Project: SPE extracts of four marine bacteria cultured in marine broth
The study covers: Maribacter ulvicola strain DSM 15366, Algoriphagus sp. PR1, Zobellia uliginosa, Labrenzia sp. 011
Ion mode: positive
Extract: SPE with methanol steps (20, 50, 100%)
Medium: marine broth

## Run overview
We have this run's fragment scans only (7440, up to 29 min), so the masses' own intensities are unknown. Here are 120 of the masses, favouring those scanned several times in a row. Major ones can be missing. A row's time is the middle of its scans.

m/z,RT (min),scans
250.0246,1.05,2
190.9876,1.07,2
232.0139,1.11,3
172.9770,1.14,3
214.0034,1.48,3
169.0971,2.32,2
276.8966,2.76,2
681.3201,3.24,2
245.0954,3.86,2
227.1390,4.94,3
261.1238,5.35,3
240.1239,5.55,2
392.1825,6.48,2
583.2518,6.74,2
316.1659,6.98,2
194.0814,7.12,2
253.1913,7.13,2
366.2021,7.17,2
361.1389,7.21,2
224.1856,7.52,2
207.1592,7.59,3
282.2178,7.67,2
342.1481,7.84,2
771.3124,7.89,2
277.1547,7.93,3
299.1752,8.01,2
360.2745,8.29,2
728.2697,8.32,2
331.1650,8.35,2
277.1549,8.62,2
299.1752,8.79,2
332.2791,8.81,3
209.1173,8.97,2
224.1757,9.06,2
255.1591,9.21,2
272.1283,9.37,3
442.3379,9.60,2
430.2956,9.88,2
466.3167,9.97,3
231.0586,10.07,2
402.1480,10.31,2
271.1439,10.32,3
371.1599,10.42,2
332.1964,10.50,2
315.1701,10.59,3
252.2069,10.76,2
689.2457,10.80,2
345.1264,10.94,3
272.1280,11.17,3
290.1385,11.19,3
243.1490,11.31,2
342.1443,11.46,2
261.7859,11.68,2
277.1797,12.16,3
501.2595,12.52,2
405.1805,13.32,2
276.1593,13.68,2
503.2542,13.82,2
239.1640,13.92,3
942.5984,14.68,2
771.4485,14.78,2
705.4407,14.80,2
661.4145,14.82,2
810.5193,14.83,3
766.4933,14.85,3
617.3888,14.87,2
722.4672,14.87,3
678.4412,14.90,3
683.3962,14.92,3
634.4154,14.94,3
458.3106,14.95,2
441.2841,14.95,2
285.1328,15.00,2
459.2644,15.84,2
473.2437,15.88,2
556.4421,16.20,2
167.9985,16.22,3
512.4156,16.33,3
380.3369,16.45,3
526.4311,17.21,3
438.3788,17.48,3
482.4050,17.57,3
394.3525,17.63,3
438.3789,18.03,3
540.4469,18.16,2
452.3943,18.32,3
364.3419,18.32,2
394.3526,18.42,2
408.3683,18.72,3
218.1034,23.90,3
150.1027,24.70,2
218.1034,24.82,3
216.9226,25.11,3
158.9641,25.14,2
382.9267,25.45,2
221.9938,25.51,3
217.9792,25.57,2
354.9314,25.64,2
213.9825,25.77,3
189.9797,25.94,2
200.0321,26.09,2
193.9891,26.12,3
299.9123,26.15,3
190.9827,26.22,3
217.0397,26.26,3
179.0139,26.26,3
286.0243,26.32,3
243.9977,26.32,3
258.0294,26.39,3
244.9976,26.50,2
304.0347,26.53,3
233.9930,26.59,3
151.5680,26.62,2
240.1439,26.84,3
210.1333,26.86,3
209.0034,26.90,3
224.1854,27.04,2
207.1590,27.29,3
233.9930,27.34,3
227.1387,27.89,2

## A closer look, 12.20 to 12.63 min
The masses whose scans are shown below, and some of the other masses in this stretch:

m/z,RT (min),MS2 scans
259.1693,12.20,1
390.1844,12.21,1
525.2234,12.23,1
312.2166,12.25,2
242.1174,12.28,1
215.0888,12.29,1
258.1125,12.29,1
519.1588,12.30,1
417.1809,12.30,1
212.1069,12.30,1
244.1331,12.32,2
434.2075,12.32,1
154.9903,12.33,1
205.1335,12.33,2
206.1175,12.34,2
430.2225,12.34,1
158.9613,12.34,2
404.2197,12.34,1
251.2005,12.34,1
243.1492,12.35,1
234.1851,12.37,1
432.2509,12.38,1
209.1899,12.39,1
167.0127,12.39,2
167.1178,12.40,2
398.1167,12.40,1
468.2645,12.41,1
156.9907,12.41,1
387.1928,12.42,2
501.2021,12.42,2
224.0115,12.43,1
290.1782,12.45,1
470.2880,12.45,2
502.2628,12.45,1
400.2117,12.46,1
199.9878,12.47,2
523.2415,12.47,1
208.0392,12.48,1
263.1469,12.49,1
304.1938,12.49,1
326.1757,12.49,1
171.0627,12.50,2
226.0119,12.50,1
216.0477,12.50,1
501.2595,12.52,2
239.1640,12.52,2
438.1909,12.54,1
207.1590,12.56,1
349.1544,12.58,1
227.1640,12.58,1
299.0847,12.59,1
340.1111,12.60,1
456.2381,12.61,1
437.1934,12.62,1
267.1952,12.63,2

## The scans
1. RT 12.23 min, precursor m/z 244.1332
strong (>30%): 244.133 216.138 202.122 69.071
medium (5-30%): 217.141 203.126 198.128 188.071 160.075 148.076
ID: The ion is C15H18NO2+.
Peaks:
- m/z 69.071 C5H9+
- m/z 148.076 C9H10NO+ (loss of C6H8O)
- m/z 160.075 C10H10NO+ (loss of C5H8O)
- m/z 188.071 C11H10NO2+ (loss of C4H8)
- m/z 198.128 C14H16N+ (loss of CH2O2)
- m/z 202.122 C13H16NO+ (loss of C2H2O)
- m/z 216.138 C14H18NO+ (loss of CO)
- m/z 244.133 C15H18NO2+ precursor

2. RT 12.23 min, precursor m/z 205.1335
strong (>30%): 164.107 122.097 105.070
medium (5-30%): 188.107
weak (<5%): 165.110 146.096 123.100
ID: The ion is C12H17N2O+.
Peaks:
- m/z 105.070 C8H9+
- m/z 122.097 C8H12N+ (loss of C4H5NO)
- m/z 164.107 C10H14NO+ (loss of C2H3N)
- m/z 188.107 C12H14NO+ (loss of NH3)

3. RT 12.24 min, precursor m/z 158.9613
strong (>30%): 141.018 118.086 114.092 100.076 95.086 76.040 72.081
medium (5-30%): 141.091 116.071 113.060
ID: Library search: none. No formula scored well.

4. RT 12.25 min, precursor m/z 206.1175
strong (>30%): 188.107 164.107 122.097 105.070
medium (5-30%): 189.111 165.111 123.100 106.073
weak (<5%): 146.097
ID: Likely formula C12H15NO2 ([M+H]+, ion C12H16NO2+).
Peaks:
- m/z 105.070 C8H9+
- m/z 122.097 C8H12N+ (loss of C4H4O2)
- m/z 164.107 C10H14NO+ (loss of C2H2O)
- m/z 188.107 C12H14NO+ (loss of H2O)

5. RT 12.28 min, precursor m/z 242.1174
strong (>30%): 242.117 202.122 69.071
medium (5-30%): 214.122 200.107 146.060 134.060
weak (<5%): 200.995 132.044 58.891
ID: Ion formula probably C15H16NO2+.
Peaks:
- m/z 69.071 C5H9+
- m/z 132.044 C8H6NO+
- m/z 134.060 C8H8NO+
- m/z 146.060 C9H8NO+ (loss of C6H8O)
- m/z 200.107 C13H14NO+ (loss of C2H2O)
- m/z 214.122 C14H16NO+ (loss of CO)
- m/z 242.117 C15H16NO2+ precursor

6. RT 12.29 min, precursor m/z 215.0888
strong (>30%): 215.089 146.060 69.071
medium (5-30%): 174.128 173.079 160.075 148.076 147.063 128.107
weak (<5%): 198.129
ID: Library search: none. No formula scored well. Precursor loses C2H2O to 173.079. Fragments with one fitting formula: 69.071 C5H9+.

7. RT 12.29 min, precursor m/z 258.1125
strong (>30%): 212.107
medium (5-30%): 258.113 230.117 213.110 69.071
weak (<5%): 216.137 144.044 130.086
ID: The ion is C15H16NO3+.
Ranked candidates for C15H15NO3 [M+H]+:
- CC1(C)CCn2cc(C(=O)C(=O)O)c3cccc1c32 (0.04)
- tolmetin, Cc1ccc(C(=O)c2ccc(CC(=O)O)n2C)cc1 (0.04)
- CC1(C)CCc2cccc3c(C(=O)C(=O)O)cn1c23 (0.04)
- none of these (0.88)
Peaks:
- m/z 69.071 C5H9+
- m/z 212.107 C14H14NO+ (loss of CH2O2)
- m/z 230.117 C14H16NO2+ (loss of CO)
- m/z 258.113 C15H16NO3+ precursor

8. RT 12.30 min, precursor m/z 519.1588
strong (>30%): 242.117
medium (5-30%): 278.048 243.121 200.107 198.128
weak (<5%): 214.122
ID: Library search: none. Candidate ion formulas, none certain: C22H28N2NaO11+ 0.19.

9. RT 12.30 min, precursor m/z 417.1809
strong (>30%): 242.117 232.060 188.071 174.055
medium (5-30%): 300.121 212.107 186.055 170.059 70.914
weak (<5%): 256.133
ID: Likely formula C25H24N2O4 ([M+H]+, ion C25H25N2O4+).
Peaks:
- m/z 170.059 C11H8NO+
- m/z 174.055 C10H8NO2+
- m/z 186.055 C11H8NO2+
- m/z 188.071 C11H10NO2+
- m/z 212.107 C14H14NO+
- m/z 232.060 C12H10NO4+
- m/z 242.117 C15H16NO2+
- m/z 256.133 C16H18NO2+
- m/z 300.121 C17H18NO4+

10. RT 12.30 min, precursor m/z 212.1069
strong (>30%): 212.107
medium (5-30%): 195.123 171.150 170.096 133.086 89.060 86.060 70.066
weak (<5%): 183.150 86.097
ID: The ion is C14H14NO+. May be an in-source fragment.

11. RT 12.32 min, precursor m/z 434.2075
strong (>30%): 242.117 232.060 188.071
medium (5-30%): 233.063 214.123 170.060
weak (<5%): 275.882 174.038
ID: Comes out with scan 9, and the two masses fit one molecule, C25H24N2O4, as [M+H]+ there and [M+NH4]+ here. The ion is then C25H28N3O4+.
Peaks:
- m/z 170.060 C11H8NO+
- m/z 188.071 C11H10NO2+
- m/z 214.123 C14H16NO+
- m/z 232.060 C12H10NO4+
- m/z 242.117 C15H16NO2+

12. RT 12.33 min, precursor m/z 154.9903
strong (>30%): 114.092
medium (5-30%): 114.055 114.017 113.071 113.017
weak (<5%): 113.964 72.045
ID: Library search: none. No formula scored well.

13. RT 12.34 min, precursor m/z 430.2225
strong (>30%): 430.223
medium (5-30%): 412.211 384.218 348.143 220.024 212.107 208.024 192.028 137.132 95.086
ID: Ion C24H32NO6+; neutral C24H31NO6, RDBE 10; structure open.
Peaks:
- m/z 95.086 C7H11+
- m/z 137.132 C10H17+
- m/z 192.028 C9H6NO4+
- m/z 208.024 C9H6NO5+
- m/z 212.107 C14H14NO+
- m/z 220.024 C10H6NO5+
- m/z 348.143 C18H22NO6+ (loss of C6H10)
- m/z 384.218 C23H30NO4+ (loss of CH2O2)
- m/z 412.211 C24H30NO5+ (loss of H2O)
- m/z 430.223 C24H32NO6+ precursor

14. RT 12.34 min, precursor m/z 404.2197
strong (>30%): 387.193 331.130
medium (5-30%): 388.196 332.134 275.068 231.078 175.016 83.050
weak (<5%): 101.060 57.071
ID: Likely metal adduct ion.

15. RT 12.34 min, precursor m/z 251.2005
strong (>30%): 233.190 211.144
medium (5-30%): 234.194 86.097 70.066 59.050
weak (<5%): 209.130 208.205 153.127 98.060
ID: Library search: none. No formula scored well. Precursor loses H2O to 233.190. Fragments with one fitting formula: 86.097 C5H12N+, 59.050 C3H7O+. Possible markers: 86.097 (leucine or isoleucine immonium).

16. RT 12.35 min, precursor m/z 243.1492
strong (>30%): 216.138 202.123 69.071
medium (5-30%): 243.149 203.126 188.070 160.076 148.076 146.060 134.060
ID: The ion is C15H19N2O+.
Peaks:
- m/z 69.071 C5H9+
- m/z 134.060 C8H8NO+
- m/z 146.060 C9H8NO+ (loss of C6H11N)
- m/z 148.076 C9H10NO+ (loss of C6H9N)
- m/z 160.076 C10H10NO+ (loss of C5H9N)
- m/z 202.123 C13H16NO+ (loss of C2H3N)
- m/z 216.138 C14H18NO+ (loss of HCN)
- m/z 243.149 C15H19N2O+ precursor

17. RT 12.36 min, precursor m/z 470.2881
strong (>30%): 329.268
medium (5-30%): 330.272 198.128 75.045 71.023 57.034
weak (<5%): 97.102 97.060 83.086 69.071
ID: The ion is C21H45NO8P+. Likely class: Glycerophospholipids.
Peaks:
- m/z 57.034 C3H5O+
- m/z 69.071 C5H9+
- m/z 75.045 C3H7O2+
- m/z 83.086 C6H11+
- m/z 198.128 C14H16N+
- m/z 329.268 C19H37O4+

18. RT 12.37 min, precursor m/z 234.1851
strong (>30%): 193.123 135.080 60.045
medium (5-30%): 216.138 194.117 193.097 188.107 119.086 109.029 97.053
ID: Likely formula C15H23NO ([M+H]+, ion C15H24NO+).
Peaks:
- m/z 60.045 C2H6NO+
- m/z 119.086 C9H11+
- m/z 135.080 C9H11O+ (loss of C6H13N)

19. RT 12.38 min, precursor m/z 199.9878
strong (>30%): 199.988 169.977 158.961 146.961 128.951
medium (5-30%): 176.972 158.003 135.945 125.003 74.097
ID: Reads as iron adduct ion (FeC5H8N2O3+).

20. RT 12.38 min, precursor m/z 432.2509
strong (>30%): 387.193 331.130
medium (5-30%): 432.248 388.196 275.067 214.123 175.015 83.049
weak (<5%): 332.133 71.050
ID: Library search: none. Candidate ion formulas, none certain: C21H39NO6P+ 0.46. Precursor loses C2H7N to 387.193. Fragments with one fitting formula: 83.049 C5H7O+.

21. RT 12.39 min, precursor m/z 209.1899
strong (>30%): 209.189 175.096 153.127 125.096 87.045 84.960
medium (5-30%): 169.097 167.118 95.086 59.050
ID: Likely formula C14H24O ([M+H]+, ion C14H25O+).

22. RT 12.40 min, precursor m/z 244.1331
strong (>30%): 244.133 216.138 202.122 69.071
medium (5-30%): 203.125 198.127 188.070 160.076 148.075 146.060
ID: Likely formula C15H17NO2 ([M+H]+, ion C15H18NO2+).
Peaks:
- m/z 69.071 C5H9+
- m/z 146.060 C9H8NO+ (loss of C6H10O)
- m/z 148.075 C9H10NO+ (loss of C6H8O)
- m/z 160.076 C10H10NO+ (loss of C5H8O)
- m/z 188.070 C11H10NO2+ (loss of C4H8)
- m/z 198.127 C14H16N+ (loss of CH2O2)
- m/z 202.122 C13H16NO+ (loss of C2H2O)
- m/z 216.138 C14H18NO+ (loss of CO)
- m/z 244.133 C15H18NO2+ precursor

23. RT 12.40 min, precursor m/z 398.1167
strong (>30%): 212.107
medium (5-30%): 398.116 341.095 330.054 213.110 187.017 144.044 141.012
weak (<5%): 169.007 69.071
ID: Likely formula C20H19N3O4S ([M+H]+, ion C20H20N3O4S+).
Peaks:
- m/z 69.071 C5H9+
- m/z 141.012 C5H5N2OS+
- m/z 144.044 C9H6NO+
- m/z 169.007 C6H5N2O2S+
- m/z 330.054 C15H12N3O4S+ (loss of C5H8)
- m/z 341.095 C18H17N2O3S+ (loss of C2H3NO)
- m/z 398.116 C20H20N3O4S+ precursor

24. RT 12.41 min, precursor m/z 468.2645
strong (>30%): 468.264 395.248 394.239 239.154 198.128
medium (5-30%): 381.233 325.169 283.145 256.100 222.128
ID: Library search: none. Candidate ion formulas, none certain: C30H34N3O2+ 0.49.

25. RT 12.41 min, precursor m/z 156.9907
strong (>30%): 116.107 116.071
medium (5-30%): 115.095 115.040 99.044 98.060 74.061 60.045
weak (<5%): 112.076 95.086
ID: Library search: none. No formula scored well.

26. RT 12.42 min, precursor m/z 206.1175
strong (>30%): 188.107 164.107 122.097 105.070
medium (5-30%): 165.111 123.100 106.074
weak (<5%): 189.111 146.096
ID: The ion is C12H16NO2+.
Peaks:
- m/z 105.070 C8H9+
- m/z 122.097 C8H12N+ (loss of C4H4O2)
- m/z 146.096 C10H12N+ (loss of C2H4O2)
- m/z 164.107 C10H14NO+ (loss of C2H2O)
- m/z 188.107 C12H14NO+ (loss of H2O)

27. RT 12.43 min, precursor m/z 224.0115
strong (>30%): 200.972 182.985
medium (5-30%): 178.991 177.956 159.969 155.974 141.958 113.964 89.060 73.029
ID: Likely inorganic or metal-containing ion.

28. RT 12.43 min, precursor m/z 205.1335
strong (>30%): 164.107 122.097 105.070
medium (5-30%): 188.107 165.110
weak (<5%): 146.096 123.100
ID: The ion is C12H17N2O+.
Peaks:
- m/z 105.070 C8H9+
- m/z 122.097 C8H12N+ (loss of C4H5NO)
- m/z 164.107 C10H14NO+ (loss of C2H3N)
- m/z 188.107 C12H14NO+ (loss of NH3)

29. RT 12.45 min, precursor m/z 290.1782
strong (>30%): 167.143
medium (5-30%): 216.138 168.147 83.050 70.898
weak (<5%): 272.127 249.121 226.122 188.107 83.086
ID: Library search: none. Candidate ion formulas, none certain: C14H28NO3S+ 0.50. Fragments with one fitting formula: 83.050 C5H7O+.

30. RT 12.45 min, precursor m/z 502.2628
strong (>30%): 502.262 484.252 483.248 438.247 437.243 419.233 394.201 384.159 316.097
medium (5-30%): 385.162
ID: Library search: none. No formula scored well.

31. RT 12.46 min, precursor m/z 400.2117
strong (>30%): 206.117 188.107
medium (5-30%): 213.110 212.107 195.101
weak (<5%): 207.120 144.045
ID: Ion formula probably C23H30NO5+.
Ranked candidates for C23H29NO5 [M+H]+:
- CNc1ccc2c(c1)C(OC(C)C)C(OC(=O)c1ccc(OC)cc1)C(C)(C)O2 (0.11)
- none of these (0.89)
Peaks:
- m/z 188.107 C12H14NO+
- m/z 195.101 C11H15O3+
- m/z 206.117 C12H16NO2+
- m/z 212.107 C14H14NO+

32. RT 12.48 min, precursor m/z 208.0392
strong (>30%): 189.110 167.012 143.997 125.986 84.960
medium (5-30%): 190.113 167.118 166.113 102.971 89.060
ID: Reads as calcium adduct ion (CaC7H10N3O2+).

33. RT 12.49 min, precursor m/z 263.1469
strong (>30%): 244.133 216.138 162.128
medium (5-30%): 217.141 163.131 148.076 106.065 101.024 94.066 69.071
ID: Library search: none. No formula scored well. Fragments with one fitting formula: 106.065 C7H8N+, 94.066 C6H8N+, 69.071 C5H9+.

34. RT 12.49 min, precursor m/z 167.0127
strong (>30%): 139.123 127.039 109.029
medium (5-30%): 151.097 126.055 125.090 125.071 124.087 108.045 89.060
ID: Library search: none. No formula scored well.

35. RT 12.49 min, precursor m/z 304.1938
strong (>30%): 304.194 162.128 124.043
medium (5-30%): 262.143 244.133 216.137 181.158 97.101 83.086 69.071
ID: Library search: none. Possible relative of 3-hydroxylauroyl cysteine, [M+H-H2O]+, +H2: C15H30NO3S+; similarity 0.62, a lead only. Candidate ion formulas, none certain: C15H30NO3S+ 0.50. The first would be C15H29NO3S as [M+H]+. If C15H30NO3S+: fragment formulas: 181.158 C12H21O+, 162.128 C11H16N+, 124.043 C3H10NO2S+, 97.101 C7H13+, 83.086 C6H11+, 69.071 C5H9+.

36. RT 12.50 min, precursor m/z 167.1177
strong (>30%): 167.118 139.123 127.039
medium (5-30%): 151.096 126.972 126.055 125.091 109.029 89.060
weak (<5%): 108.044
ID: Ion formula probably C9H15N2O+. This spectrum alone may not be enough to confirm it.

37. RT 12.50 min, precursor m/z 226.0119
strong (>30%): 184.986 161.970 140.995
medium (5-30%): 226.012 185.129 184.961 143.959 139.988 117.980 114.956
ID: Likely inorganic or metal-containing ion.

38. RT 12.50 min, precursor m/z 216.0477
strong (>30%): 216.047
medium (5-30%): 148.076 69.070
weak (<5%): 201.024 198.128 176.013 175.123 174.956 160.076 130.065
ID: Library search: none. No formula scored well. Fragments with one fitting formula: 130.065 C9H8N+. Possible markers: 130.065 (indole methylene).

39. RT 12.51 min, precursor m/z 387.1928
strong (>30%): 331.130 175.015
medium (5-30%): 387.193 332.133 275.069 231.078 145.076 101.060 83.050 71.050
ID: Ion formula probably C21H27N2O5+.
Peaks:
- m/z 71.050 C4H7O+
- m/z 83.050 C5H7O+
- m/z 101.060 C5H9O2+
- m/z 145.076 C9H9N2+
- m/z 331.130 C17H19N2O5+ (loss of C4H8)
- m/z 387.193 C21H27N2O5+ precursor

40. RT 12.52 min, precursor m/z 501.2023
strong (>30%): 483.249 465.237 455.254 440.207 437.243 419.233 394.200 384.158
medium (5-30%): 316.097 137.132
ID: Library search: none. No formula scored well. Fragments with one fitting formula: 137.132 C10H17+.

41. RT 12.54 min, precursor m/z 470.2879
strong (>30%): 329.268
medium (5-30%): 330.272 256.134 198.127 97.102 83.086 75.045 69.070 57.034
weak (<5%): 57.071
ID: Likely formula C21H44NO8P ([M+H]+, ion C21H45NO8P+).
Peaks:
- m/z 57.034 C3H5O+
- m/z 69.070 C5H9+
- m/z 75.045 C3H7O2+
- m/z 83.086 C6H11+
- m/z 97.102 C7H13+
- m/z 198.127 C14H16N+
- m/z 256.134 C16H18NO2+
- m/z 329.268 C19H37O4+

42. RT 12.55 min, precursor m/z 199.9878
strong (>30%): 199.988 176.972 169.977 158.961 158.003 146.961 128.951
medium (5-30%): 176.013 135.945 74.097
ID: Reads as iron adduct ion (FeC5H8N2O3+).

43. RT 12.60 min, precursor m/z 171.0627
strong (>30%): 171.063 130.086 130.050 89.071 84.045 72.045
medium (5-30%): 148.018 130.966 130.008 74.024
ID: Ion formula probably C6H12NaO4+. This spectrum alone may not be enough to confirm it. Some main peaks are unassigned, so the spectrum may be mixed.

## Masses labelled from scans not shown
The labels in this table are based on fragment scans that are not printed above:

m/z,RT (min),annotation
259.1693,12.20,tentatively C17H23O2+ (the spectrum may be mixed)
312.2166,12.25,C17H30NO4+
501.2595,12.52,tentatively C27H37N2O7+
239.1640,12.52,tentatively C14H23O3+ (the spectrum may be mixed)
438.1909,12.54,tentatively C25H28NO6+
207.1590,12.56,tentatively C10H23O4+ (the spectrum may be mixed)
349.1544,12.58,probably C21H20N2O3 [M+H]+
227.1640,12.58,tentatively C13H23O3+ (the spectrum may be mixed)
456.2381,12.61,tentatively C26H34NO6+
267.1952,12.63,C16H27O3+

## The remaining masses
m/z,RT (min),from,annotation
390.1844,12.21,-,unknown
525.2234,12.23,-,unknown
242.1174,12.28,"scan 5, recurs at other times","tentatively C15H16NO2+ (perhaps background, or a peak's tail)"
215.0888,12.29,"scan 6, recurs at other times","unknown (perhaps background, or a peak's tail)"
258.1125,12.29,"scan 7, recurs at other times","C15H16NO3+ (perhaps background, or a peak's tail)"
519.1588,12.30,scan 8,unknown
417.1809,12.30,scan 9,probably C25H24N2O4 [M+H]+
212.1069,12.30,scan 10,probably C14H14NO+
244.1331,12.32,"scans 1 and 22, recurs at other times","probably C15H17NO2 [M+H]+ (perhaps background, or a peak's tail)"
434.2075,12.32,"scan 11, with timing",probably [M+NH4]+ of the molecule that gives 417.1809 (C25H24N2O4)
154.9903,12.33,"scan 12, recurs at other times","unknown (perhaps background, or a peak's tail)"
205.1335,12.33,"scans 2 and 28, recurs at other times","C12H17N2O+ (perhaps background, or a peak's tail)"
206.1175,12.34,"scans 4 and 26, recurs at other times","probably C12H15NO2 [M+H]+ (perhaps background, or a peak's tail)"
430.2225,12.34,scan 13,C24H32NO6+
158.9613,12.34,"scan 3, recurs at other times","unknown (perhaps background, or a peak's tail)"
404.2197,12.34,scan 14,probably a metal adduct ion
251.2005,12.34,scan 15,unknown
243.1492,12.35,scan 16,C15H19N2O+
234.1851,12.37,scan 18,probably C15H23NO [M+H]+
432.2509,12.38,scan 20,unknown
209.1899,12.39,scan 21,probably C14H24O [M+H]+
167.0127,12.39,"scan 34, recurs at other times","unknown (perhaps background, or a peak's tail)"
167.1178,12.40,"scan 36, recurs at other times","tentatively C9H15N2O+ (perhaps background, or a peak's tail)"
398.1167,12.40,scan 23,probably C20H19N3O4S [M+H]+
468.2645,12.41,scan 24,unknown
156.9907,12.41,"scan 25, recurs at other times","unknown (perhaps background, or a peak's tail)"
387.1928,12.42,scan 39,tentatively C21H27N2O5+
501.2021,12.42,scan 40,unknown
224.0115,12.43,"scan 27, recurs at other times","probably an inorganic or metal-containing ion (perhaps background, or a peak's tail)"
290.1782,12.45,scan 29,unknown
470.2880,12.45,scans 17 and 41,probably C21H44NO8P [M+H]+
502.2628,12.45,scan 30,unknown
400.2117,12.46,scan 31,tentatively C23H30NO5+
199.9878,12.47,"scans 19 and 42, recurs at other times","probably an iron adduct ion (perhaps background, or a peak's tail)"
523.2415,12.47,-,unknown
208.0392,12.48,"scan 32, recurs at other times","probably a calcium adduct ion (perhaps background, or a peak's tail)"
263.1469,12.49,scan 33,unknown
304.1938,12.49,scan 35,unknown
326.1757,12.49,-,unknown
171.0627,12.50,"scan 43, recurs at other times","tentatively C6H12NaO4+ (the spectrum may be mixed) (perhaps background, or a peak's tail)"
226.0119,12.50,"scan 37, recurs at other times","probably an inorganic or metal-containing ion (perhaps background, or a peak's tail)"
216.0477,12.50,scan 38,unknown
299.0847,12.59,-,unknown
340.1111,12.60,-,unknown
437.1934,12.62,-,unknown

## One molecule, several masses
- At 12.30 min, 2 masses probably come from one molecule, C25H24N2O4: 417.1809 [M+H]+ and 434.2075 [M+NH4]+.